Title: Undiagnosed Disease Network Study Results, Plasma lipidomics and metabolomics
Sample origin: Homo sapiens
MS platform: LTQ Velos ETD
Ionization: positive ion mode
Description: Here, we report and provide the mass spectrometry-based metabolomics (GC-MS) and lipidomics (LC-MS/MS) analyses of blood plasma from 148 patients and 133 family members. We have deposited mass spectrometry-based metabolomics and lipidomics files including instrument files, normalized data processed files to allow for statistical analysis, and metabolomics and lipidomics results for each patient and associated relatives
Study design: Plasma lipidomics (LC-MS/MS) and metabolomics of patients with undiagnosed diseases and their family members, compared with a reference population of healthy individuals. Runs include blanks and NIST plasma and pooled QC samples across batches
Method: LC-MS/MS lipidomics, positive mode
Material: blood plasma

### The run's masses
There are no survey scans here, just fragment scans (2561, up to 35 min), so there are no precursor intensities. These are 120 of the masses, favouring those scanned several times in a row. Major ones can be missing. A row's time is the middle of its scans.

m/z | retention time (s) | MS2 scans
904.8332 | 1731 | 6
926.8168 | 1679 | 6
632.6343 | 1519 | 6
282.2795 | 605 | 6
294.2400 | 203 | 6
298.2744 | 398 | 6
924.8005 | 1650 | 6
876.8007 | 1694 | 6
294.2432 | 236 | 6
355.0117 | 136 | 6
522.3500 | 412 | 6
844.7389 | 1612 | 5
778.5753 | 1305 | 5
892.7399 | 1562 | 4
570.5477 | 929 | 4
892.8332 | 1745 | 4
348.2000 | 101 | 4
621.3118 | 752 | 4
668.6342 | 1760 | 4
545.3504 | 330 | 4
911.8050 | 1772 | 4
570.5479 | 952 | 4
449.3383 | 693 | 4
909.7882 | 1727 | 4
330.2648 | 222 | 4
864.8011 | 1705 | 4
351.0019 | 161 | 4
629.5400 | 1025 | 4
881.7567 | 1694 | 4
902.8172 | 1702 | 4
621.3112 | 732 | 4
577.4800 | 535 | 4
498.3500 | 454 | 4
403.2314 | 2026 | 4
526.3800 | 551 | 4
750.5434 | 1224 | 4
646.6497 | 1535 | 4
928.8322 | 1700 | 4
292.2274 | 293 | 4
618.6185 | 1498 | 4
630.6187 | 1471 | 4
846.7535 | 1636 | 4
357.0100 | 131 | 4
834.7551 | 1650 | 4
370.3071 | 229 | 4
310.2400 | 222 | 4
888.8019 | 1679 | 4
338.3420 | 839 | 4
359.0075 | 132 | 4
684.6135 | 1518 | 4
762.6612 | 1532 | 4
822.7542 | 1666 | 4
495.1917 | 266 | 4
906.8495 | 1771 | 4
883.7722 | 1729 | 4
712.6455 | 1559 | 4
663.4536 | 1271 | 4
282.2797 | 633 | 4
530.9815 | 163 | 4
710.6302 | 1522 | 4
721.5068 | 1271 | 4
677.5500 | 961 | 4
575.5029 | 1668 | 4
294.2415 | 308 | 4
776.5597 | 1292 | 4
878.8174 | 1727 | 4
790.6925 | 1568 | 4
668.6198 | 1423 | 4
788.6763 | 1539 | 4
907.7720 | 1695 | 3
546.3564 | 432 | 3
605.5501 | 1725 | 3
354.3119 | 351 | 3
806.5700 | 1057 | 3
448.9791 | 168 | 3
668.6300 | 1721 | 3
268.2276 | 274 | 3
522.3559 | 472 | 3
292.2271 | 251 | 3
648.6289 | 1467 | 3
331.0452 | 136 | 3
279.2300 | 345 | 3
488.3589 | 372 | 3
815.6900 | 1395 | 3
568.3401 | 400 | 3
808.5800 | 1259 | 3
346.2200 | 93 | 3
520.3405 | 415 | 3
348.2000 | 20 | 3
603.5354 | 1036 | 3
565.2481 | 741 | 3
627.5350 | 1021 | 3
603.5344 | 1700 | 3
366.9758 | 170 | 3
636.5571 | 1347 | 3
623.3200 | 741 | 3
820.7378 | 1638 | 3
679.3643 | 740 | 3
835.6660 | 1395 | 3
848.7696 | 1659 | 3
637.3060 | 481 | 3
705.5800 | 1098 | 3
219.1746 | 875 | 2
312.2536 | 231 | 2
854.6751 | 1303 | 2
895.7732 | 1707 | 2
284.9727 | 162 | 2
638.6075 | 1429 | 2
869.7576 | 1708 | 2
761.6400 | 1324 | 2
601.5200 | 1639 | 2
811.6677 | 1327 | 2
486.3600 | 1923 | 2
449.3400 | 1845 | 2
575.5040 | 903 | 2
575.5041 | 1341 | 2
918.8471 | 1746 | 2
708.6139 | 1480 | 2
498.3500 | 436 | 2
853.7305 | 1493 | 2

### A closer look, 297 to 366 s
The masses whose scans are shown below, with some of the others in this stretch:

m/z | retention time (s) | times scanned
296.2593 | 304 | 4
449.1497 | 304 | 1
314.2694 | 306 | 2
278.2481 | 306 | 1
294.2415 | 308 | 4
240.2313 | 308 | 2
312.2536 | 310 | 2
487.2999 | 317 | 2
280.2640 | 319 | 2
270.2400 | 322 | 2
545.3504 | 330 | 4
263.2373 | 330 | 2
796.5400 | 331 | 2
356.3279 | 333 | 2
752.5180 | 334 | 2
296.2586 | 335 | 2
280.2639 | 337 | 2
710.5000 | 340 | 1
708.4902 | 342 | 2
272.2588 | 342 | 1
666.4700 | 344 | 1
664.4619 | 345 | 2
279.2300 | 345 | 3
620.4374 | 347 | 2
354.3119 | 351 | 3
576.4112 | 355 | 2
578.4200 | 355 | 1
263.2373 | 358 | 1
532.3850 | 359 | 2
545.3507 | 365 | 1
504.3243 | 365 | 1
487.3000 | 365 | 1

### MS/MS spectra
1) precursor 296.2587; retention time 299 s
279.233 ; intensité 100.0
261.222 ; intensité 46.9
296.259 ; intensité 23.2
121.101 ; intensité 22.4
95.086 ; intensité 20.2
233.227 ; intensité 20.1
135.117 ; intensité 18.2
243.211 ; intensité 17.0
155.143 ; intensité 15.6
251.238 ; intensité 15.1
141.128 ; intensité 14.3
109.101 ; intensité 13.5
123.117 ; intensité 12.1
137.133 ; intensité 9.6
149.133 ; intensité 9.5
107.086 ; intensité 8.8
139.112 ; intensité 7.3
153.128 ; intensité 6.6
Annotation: Ion formula C18H34NO2+; adduct and structure open. (p = 0.99)

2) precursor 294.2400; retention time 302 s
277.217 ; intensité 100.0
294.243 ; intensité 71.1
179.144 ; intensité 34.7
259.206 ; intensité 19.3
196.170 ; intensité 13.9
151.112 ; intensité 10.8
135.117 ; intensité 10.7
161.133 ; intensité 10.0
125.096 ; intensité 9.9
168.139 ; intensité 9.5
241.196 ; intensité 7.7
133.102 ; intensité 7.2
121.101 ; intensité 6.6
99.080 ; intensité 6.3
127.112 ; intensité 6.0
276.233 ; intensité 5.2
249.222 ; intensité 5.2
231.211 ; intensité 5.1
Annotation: Tentative composition C18H32NO2+. (p = 0.80)

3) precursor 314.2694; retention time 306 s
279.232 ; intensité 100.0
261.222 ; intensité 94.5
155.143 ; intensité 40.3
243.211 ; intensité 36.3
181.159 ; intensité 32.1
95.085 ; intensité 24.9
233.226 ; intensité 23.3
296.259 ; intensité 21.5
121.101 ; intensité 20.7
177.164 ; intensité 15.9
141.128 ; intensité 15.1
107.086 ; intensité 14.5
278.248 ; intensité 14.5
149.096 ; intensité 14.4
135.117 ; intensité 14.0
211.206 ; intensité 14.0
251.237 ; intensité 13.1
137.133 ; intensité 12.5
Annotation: Fragments: 279.232 C18H31O2+, 261.222 C18H29O+, 155.143 C10H19O+. Ion formula C18H36NO3+; adduct and structure open. (p = 1.00)

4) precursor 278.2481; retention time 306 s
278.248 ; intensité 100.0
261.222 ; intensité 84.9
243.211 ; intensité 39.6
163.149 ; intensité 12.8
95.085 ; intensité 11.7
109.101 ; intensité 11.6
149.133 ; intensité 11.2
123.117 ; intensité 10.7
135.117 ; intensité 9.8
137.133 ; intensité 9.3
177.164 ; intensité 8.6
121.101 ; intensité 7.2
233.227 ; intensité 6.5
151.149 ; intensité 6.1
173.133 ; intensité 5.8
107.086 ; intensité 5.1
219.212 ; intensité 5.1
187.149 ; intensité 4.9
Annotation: Ion formula C18H32NO+; adduct and structure open. (p = 0.98)

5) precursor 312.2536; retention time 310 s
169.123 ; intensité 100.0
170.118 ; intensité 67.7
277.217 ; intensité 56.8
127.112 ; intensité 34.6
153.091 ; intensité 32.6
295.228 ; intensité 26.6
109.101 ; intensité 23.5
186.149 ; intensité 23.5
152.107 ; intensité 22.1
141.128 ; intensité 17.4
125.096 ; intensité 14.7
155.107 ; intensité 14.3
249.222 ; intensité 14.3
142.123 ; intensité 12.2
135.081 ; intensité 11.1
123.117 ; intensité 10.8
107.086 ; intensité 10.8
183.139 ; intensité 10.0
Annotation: Assigned product ions: 170.118 C9H16NO2+, 169.123 C10H17O2+. Ion formula C18H34NO3+; adduct and structure open. (p = 1.00)

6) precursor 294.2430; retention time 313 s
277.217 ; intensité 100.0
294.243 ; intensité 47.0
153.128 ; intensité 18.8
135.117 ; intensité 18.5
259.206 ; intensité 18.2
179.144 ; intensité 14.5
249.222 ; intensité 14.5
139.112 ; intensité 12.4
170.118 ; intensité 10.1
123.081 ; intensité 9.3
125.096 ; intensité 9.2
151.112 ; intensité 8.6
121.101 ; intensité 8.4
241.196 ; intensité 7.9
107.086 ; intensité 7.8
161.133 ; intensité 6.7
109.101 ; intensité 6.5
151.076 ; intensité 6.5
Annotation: Assigned product ions: 277.217 C18H29O2+, 153.128 C10H17O+. Ion formula C18H32NO2+; adduct and structure open. (p = 1.00)

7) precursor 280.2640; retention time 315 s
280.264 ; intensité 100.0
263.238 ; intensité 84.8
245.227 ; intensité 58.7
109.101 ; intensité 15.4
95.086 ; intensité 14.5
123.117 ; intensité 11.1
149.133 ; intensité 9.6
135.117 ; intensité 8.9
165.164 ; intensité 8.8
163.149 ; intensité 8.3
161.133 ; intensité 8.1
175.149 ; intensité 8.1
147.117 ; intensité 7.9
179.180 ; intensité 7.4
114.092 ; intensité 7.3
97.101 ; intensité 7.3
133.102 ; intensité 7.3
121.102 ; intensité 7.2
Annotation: Ion formula C18H34NO+; adduct and structure open. (p = 1.00)

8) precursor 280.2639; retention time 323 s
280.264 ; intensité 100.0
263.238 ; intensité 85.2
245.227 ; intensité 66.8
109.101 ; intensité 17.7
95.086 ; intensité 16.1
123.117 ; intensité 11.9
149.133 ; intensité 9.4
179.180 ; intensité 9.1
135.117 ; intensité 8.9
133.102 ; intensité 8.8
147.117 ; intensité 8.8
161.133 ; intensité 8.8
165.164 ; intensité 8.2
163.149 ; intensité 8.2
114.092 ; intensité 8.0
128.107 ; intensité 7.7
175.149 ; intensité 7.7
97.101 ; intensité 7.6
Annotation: Ion formula C18H34NO+; adduct and structure open. (p = 1.00)

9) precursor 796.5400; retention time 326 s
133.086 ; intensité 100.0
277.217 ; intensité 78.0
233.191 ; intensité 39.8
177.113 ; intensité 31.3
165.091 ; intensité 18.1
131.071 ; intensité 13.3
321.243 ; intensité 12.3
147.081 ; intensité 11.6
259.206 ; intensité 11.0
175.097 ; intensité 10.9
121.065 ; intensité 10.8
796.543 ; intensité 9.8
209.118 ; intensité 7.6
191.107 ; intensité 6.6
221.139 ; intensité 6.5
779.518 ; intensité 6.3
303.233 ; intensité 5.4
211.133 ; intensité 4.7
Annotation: Likely formula C40H74O14 ([M+NH4]+, ion C40H78NO14+). (p = 0.92).
Possible structures for C40H74O14 [M+NH4]+ (probability):
- Triton X-100.13, CC(C)(C)CC(C)(C)c1ccc(OCCOCCOCCOCCOCCOCCOCCOCCOCCOCCOCCOCCOCCO)cc1, p=0.46
- CCCCCCCCc1ccc(OCCOCCOCCOCCOCCOCCOCCOCCOCCOCCOCCOCCOCCO)cc1, p=0.13
- not listed, p=0.41

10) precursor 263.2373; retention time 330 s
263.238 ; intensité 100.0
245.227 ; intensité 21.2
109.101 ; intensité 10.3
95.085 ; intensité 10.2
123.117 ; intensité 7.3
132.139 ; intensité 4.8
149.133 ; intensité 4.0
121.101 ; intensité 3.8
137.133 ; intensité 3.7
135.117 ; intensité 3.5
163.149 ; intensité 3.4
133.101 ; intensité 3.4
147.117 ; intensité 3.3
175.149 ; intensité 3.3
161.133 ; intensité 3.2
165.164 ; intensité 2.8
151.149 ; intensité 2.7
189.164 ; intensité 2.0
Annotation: Ion formula C18H31O+; adduct and structure open. (p = 1.00) Class: Fatty Acyls.

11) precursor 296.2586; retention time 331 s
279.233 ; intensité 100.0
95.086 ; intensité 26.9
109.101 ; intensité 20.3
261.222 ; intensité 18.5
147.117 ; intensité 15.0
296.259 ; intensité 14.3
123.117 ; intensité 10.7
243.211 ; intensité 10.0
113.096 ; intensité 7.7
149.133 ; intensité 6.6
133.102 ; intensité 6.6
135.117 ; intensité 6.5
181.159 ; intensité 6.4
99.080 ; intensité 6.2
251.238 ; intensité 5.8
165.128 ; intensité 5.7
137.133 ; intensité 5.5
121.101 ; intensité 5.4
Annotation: Ion formula C18H34NO2+; adduct and structure open. (p = 1.00)

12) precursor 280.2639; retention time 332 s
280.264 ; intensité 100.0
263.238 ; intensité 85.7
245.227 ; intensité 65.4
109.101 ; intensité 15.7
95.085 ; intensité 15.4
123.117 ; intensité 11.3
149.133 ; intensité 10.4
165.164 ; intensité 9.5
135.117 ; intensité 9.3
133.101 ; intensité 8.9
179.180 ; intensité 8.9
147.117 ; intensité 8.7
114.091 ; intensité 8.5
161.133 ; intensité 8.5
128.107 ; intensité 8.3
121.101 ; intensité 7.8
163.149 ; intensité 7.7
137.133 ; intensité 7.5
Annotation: Ion formula C18H34NO+; adduct and structure open. (p = 1.00)

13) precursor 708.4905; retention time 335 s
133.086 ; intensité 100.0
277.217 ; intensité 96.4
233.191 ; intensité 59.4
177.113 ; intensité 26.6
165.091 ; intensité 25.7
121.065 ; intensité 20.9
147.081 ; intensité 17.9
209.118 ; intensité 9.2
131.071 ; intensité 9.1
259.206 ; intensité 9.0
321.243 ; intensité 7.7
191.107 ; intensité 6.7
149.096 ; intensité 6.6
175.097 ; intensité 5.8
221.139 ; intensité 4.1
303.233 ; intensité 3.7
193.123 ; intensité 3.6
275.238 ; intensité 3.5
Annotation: Peaks explained: 277.217 C18H29O2+, 133.086 C6H13O3+. Likely formula C36H66O12 ([M+NH4]+, ion C36H70NO12+). (p = 0.90).
Possible structures for C36H66O12 [M+NH4]+ (probability):
- Octoxynol-11, CC(C)(C)CC(C)(C)c1ccc(OCCOCCOCCOCCOCCOCCOCCOCCOCCOCCOCCO)cc1, p=0.44
- CCCCCCCCc1ccc(OCCOCCOCCOCCOCCOCCOCCOCCOCCOCCOCCO)cc1, p=0.20
- not listed, p=0.36

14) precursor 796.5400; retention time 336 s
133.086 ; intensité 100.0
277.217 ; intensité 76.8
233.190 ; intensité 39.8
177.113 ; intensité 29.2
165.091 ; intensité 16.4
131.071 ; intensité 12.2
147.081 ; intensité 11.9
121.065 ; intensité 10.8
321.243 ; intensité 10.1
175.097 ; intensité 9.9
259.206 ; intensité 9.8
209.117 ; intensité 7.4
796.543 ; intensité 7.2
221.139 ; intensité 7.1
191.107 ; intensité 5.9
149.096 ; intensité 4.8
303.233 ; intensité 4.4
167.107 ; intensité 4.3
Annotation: Likely formula C40H74O14 ([M+NH4]+, ion C40H78NO14+). (p = 0.92).
Possible structures for C40H74O14 [M+NH4]+ (probability):
- Triton X-100.13, CC(C)(C)CC(C)(C)c1ccc(OCCOCCOCCOCCOCCOCCOCCOCCOCCOCCOCCOCCOCCO)cc1, p=0.46
- CCCCCCCCc1ccc(OCCOCCOCCOCCOCCOCCOCCOCCOCCOCCOCCOCCOCCO)cc1, p=0.13
- not listed, p=0.41

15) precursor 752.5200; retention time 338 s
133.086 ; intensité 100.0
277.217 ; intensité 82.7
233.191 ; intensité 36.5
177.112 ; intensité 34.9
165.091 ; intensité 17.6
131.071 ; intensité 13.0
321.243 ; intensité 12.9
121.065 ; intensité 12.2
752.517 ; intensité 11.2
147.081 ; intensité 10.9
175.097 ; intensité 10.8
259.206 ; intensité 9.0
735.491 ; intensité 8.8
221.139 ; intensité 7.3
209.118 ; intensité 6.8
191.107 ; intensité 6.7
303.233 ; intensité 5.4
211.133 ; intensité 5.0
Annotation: Likely formula C38H70O13 ([M+NH4]+, ion C38H74NO13+). (p = 0.98).
Possible structures for C38H70O13 [M+NH4]+ (probability):
- CC(C)(C)CC(C)(C)c1ccc(OCCOCCOCCOCCOCCOCCOCCOCCOCCOCCOCCOCCO)cc1, p=0.48
- CCCCCCCCc1ccc(OCCOCCOCCOCCOCCOCCOCCOCCOCCOCCOCCOCCO)cc1, p=0.12
- not listed, p=0.40

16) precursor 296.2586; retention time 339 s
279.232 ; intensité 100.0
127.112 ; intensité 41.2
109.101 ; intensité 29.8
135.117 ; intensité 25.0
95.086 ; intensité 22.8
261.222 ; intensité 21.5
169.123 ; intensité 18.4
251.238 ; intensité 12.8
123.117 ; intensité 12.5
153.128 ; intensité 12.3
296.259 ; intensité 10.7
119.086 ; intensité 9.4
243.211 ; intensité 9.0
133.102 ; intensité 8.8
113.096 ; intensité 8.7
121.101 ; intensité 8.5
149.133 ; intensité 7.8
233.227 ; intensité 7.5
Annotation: Ion formula C18H34NO2+; adduct and structure open. (p = 0.99)

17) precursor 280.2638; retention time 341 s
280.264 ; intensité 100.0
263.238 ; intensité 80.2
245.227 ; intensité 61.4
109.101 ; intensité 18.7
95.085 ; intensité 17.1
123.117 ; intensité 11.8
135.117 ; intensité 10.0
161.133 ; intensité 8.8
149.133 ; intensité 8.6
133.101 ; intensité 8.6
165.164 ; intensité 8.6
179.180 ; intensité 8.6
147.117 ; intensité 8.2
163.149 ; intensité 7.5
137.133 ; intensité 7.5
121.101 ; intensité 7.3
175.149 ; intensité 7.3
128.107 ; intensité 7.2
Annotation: Assigned ions: 263.238 C18H31O+, 245.227 C18H29+. Ion formula C18H34NO+; adduct and structure open. (p = 1.00)

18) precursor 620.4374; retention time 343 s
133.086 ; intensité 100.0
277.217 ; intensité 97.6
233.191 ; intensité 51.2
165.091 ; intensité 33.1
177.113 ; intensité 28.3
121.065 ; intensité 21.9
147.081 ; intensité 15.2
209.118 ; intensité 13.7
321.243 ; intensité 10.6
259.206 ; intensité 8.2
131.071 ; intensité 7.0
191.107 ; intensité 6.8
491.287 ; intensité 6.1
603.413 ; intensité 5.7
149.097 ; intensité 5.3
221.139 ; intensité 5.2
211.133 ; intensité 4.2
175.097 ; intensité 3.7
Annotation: Likely formula C32H58O10 ([M+NH4]+, ion C32H62NO10+). (p = 1.00). Class: Benzene and substituted derivatives.
Possible structures for C32H58O10 [M+NH4]+ (probability):
- Igepal CA, CC(C)(C)CC(C)(C)c1ccc(OCCOCCOCCOCCOCCOCCOCCOCCOCCO)cc1, p=0.44
- CCCCCCCCc1ccc(OCCOCCOCCOCCOCCOCCOCCOCCOCCO)cc1, p=0.14
- not listed, p=0.42

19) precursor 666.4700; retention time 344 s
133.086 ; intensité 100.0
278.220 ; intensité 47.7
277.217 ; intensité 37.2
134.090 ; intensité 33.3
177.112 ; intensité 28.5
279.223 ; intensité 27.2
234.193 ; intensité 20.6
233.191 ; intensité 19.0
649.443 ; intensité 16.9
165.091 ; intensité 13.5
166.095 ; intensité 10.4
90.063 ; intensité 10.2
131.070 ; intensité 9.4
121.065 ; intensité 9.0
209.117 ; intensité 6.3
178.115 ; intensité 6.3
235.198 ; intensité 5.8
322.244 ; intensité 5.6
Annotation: Likely formula C34H62O11 ([M+NH4]+, ion C34H66NO11+). The selected precursor is its M+2 isotope peak. (p = 0.86)

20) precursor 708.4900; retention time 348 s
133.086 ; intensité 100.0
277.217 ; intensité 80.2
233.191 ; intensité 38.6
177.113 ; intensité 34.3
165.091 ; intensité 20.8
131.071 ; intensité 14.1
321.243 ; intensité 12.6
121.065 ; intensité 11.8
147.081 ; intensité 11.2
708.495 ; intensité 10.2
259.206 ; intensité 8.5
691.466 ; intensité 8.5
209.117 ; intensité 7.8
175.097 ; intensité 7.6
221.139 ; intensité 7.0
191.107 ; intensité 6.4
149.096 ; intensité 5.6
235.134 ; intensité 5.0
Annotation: Likely formula C36H66O12 ([M+NH4]+, ion C36H70NO12+). (p = 0.90).
Possible structures for C36H66O12 [M+NH4]+ (probability):
- Octoxynol-11, CC(C)(C)CC(C)(C)c1ccc(OCCOCCOCCOCCOCCOCCOCCOCCOCCOCCOCCO)cc1, p=0.44
- CCCCCCCCc1ccc(OCCOCCOCCOCCOCCOCCOCCOCCOCCOCCOCCO)cc1, p=0.20
- not listed, p=0.36

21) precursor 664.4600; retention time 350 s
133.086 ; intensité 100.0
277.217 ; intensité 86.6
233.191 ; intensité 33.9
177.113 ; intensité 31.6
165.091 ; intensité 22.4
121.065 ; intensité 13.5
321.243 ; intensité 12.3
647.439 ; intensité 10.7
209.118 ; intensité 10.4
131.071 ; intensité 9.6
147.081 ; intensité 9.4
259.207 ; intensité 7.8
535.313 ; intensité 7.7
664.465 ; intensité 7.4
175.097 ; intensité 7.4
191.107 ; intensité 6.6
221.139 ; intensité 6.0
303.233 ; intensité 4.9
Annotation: Likely formula C34H62O11 ([M+NH4]+, ion C34H66NO11+). (p = 0.97). Class: Benzene and substituted derivatives.
Possible structures for C34H62O11 [M+NH4]+ (probability):
- Oxtoxynol-10, CC(C)(C)CC(C)(C)c1ccc(OCCOCCOCCOCCOCCOCCOCCOCCOCCOCCO)cc1, p=0.47
- CCCCCCCCc1ccc(OCCOCCOCCOCCOCCOCCOCCOCCOCCOCCO)cc1, p=0.09
- CCCCCC(C)(C)c1ccc(OCCOCCOCCOCCOCCOCCOCCOCCOCCOCCO)cc1, p=0.03
- not listed, p=0.41

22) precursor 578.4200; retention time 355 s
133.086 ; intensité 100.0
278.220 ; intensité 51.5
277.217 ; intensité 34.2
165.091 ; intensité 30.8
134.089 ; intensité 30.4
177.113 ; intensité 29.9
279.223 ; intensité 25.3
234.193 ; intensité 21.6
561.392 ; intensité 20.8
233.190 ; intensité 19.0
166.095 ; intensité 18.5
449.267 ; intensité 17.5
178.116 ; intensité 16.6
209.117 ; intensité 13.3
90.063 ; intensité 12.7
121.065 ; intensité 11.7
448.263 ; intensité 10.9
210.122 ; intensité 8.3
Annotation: By mass alone: 133.086 C6H13O3+, 121.065 C8H9O+. Possible markers: 133.086 (polyethylene glycol unit).

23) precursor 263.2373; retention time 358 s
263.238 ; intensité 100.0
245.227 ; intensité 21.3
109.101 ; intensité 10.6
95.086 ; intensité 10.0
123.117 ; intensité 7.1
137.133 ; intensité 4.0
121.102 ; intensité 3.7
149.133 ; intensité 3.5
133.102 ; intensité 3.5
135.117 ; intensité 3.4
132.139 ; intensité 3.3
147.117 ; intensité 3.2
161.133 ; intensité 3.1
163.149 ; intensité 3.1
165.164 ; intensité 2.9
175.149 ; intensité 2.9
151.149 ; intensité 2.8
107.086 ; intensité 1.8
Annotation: Ion formula C18H31O+; adduct and structure open. (p = 1.00) Class: Fatty Acyls.

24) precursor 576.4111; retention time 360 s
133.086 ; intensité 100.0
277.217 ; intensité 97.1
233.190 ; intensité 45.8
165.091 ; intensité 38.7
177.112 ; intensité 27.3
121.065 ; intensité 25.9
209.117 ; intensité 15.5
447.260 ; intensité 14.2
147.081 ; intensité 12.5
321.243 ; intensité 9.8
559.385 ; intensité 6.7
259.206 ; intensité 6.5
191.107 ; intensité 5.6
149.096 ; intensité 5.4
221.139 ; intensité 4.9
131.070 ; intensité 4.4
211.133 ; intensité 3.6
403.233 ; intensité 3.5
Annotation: Tentatively Anapoe-X-114, CC(C)(C)CC(C)(C)c1ccc(OCCOCCOCCOCCOCCOCCOCCOCCO)cc1 (C30H54O9, [M+NH4]+). (p = 0.61). Class: Benzene and substituted derivatives.
Possible structures for C30H54O9 [M+NH4]+ (probability):
- Anapoe-X-114, CC(C)(C)CC(C)(C)c1ccc(OCCOCCOCCOCCOCCOCCOCCOCCO)cc1, p=0.61
- not listed, p=0.39

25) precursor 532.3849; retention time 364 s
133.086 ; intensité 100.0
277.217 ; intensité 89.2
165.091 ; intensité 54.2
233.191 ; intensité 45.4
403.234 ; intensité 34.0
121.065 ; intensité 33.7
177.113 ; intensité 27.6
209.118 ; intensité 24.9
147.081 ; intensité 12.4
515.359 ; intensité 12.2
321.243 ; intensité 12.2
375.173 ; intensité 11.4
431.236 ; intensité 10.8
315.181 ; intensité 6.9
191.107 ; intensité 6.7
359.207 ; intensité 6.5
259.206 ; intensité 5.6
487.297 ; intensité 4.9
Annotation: Likely CC(C)(C)CC(C)(C)c1ccc(OCCOCCOCCOCCOCCOCCOCCO)cc1 (C28H50O8, [M+NH4]+). (p = 0.74). Class: Benzene and substituted derivatives.
Possible structures for C28H50O8 [M+NH4]+ (probability):
- CC(C)(C)CC(C)(C)c1ccc(OCCOCCOCCOCCOCCOCCOCCO)cc1, p=0.74
- not listed, p=0.26

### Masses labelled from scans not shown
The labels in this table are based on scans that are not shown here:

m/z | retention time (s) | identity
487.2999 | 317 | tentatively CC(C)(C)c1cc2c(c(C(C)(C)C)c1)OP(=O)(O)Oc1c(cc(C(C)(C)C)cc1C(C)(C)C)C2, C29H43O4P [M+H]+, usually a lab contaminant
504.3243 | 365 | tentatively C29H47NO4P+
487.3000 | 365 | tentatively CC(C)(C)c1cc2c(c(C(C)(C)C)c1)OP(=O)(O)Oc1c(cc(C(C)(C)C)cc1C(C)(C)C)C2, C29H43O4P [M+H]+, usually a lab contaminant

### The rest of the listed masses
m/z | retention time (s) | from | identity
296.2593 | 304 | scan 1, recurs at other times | C18H34NO2+ (perhaps background, or a peak's tail)
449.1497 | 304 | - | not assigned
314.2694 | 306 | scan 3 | C18H36NO3+
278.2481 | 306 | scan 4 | C18H32NO+
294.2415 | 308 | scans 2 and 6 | tentatively C18H32NO2+
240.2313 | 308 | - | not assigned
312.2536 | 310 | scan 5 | C18H34NO3+
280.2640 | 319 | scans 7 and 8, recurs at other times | C18H34NO+ (perhaps background, or a peak's tail)
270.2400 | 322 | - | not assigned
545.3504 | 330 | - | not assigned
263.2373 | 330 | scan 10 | C18H31O+
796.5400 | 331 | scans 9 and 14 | probably C40H74O14 [M+NH4]+
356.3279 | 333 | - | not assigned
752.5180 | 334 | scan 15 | probably C38H70O13 [M+NH4]+, in a PEG-type series, so probably a contaminant
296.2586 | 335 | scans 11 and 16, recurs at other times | C18H34NO2+ (perhaps background, or a peak's tail)
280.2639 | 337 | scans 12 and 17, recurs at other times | C18H34NO+ (perhaps background, or a peak's tail)
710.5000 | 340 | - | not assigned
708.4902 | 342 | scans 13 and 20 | probably C36H66O12 [M+NH4]+, in a PEG-type series, so probably a contaminant
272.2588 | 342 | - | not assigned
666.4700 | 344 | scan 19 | perhaps an isotope peak of C34H66NO11+
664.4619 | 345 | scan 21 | probably C34H62O11 [M+NH4]+, in a PEG-type series, so probably a contaminant
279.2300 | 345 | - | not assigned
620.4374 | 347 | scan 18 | probably C32H58O10 [M+NH4]+, in a PEG-type series, so probably a contaminant
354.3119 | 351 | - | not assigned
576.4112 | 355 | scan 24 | tentatively Anapoe-X-114, C30H54O9 [M+NH4]+, usually a lab contaminant
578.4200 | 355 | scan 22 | not assigned
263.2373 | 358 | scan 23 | C18H31O+
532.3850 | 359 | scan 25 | likely CC(C)(C)CC(C)(C)c1ccc(OCCOCCOCCOCCOCCOCCOCCO)cc1, C28H50O8 [M+NH4]+, usually a lab contaminant
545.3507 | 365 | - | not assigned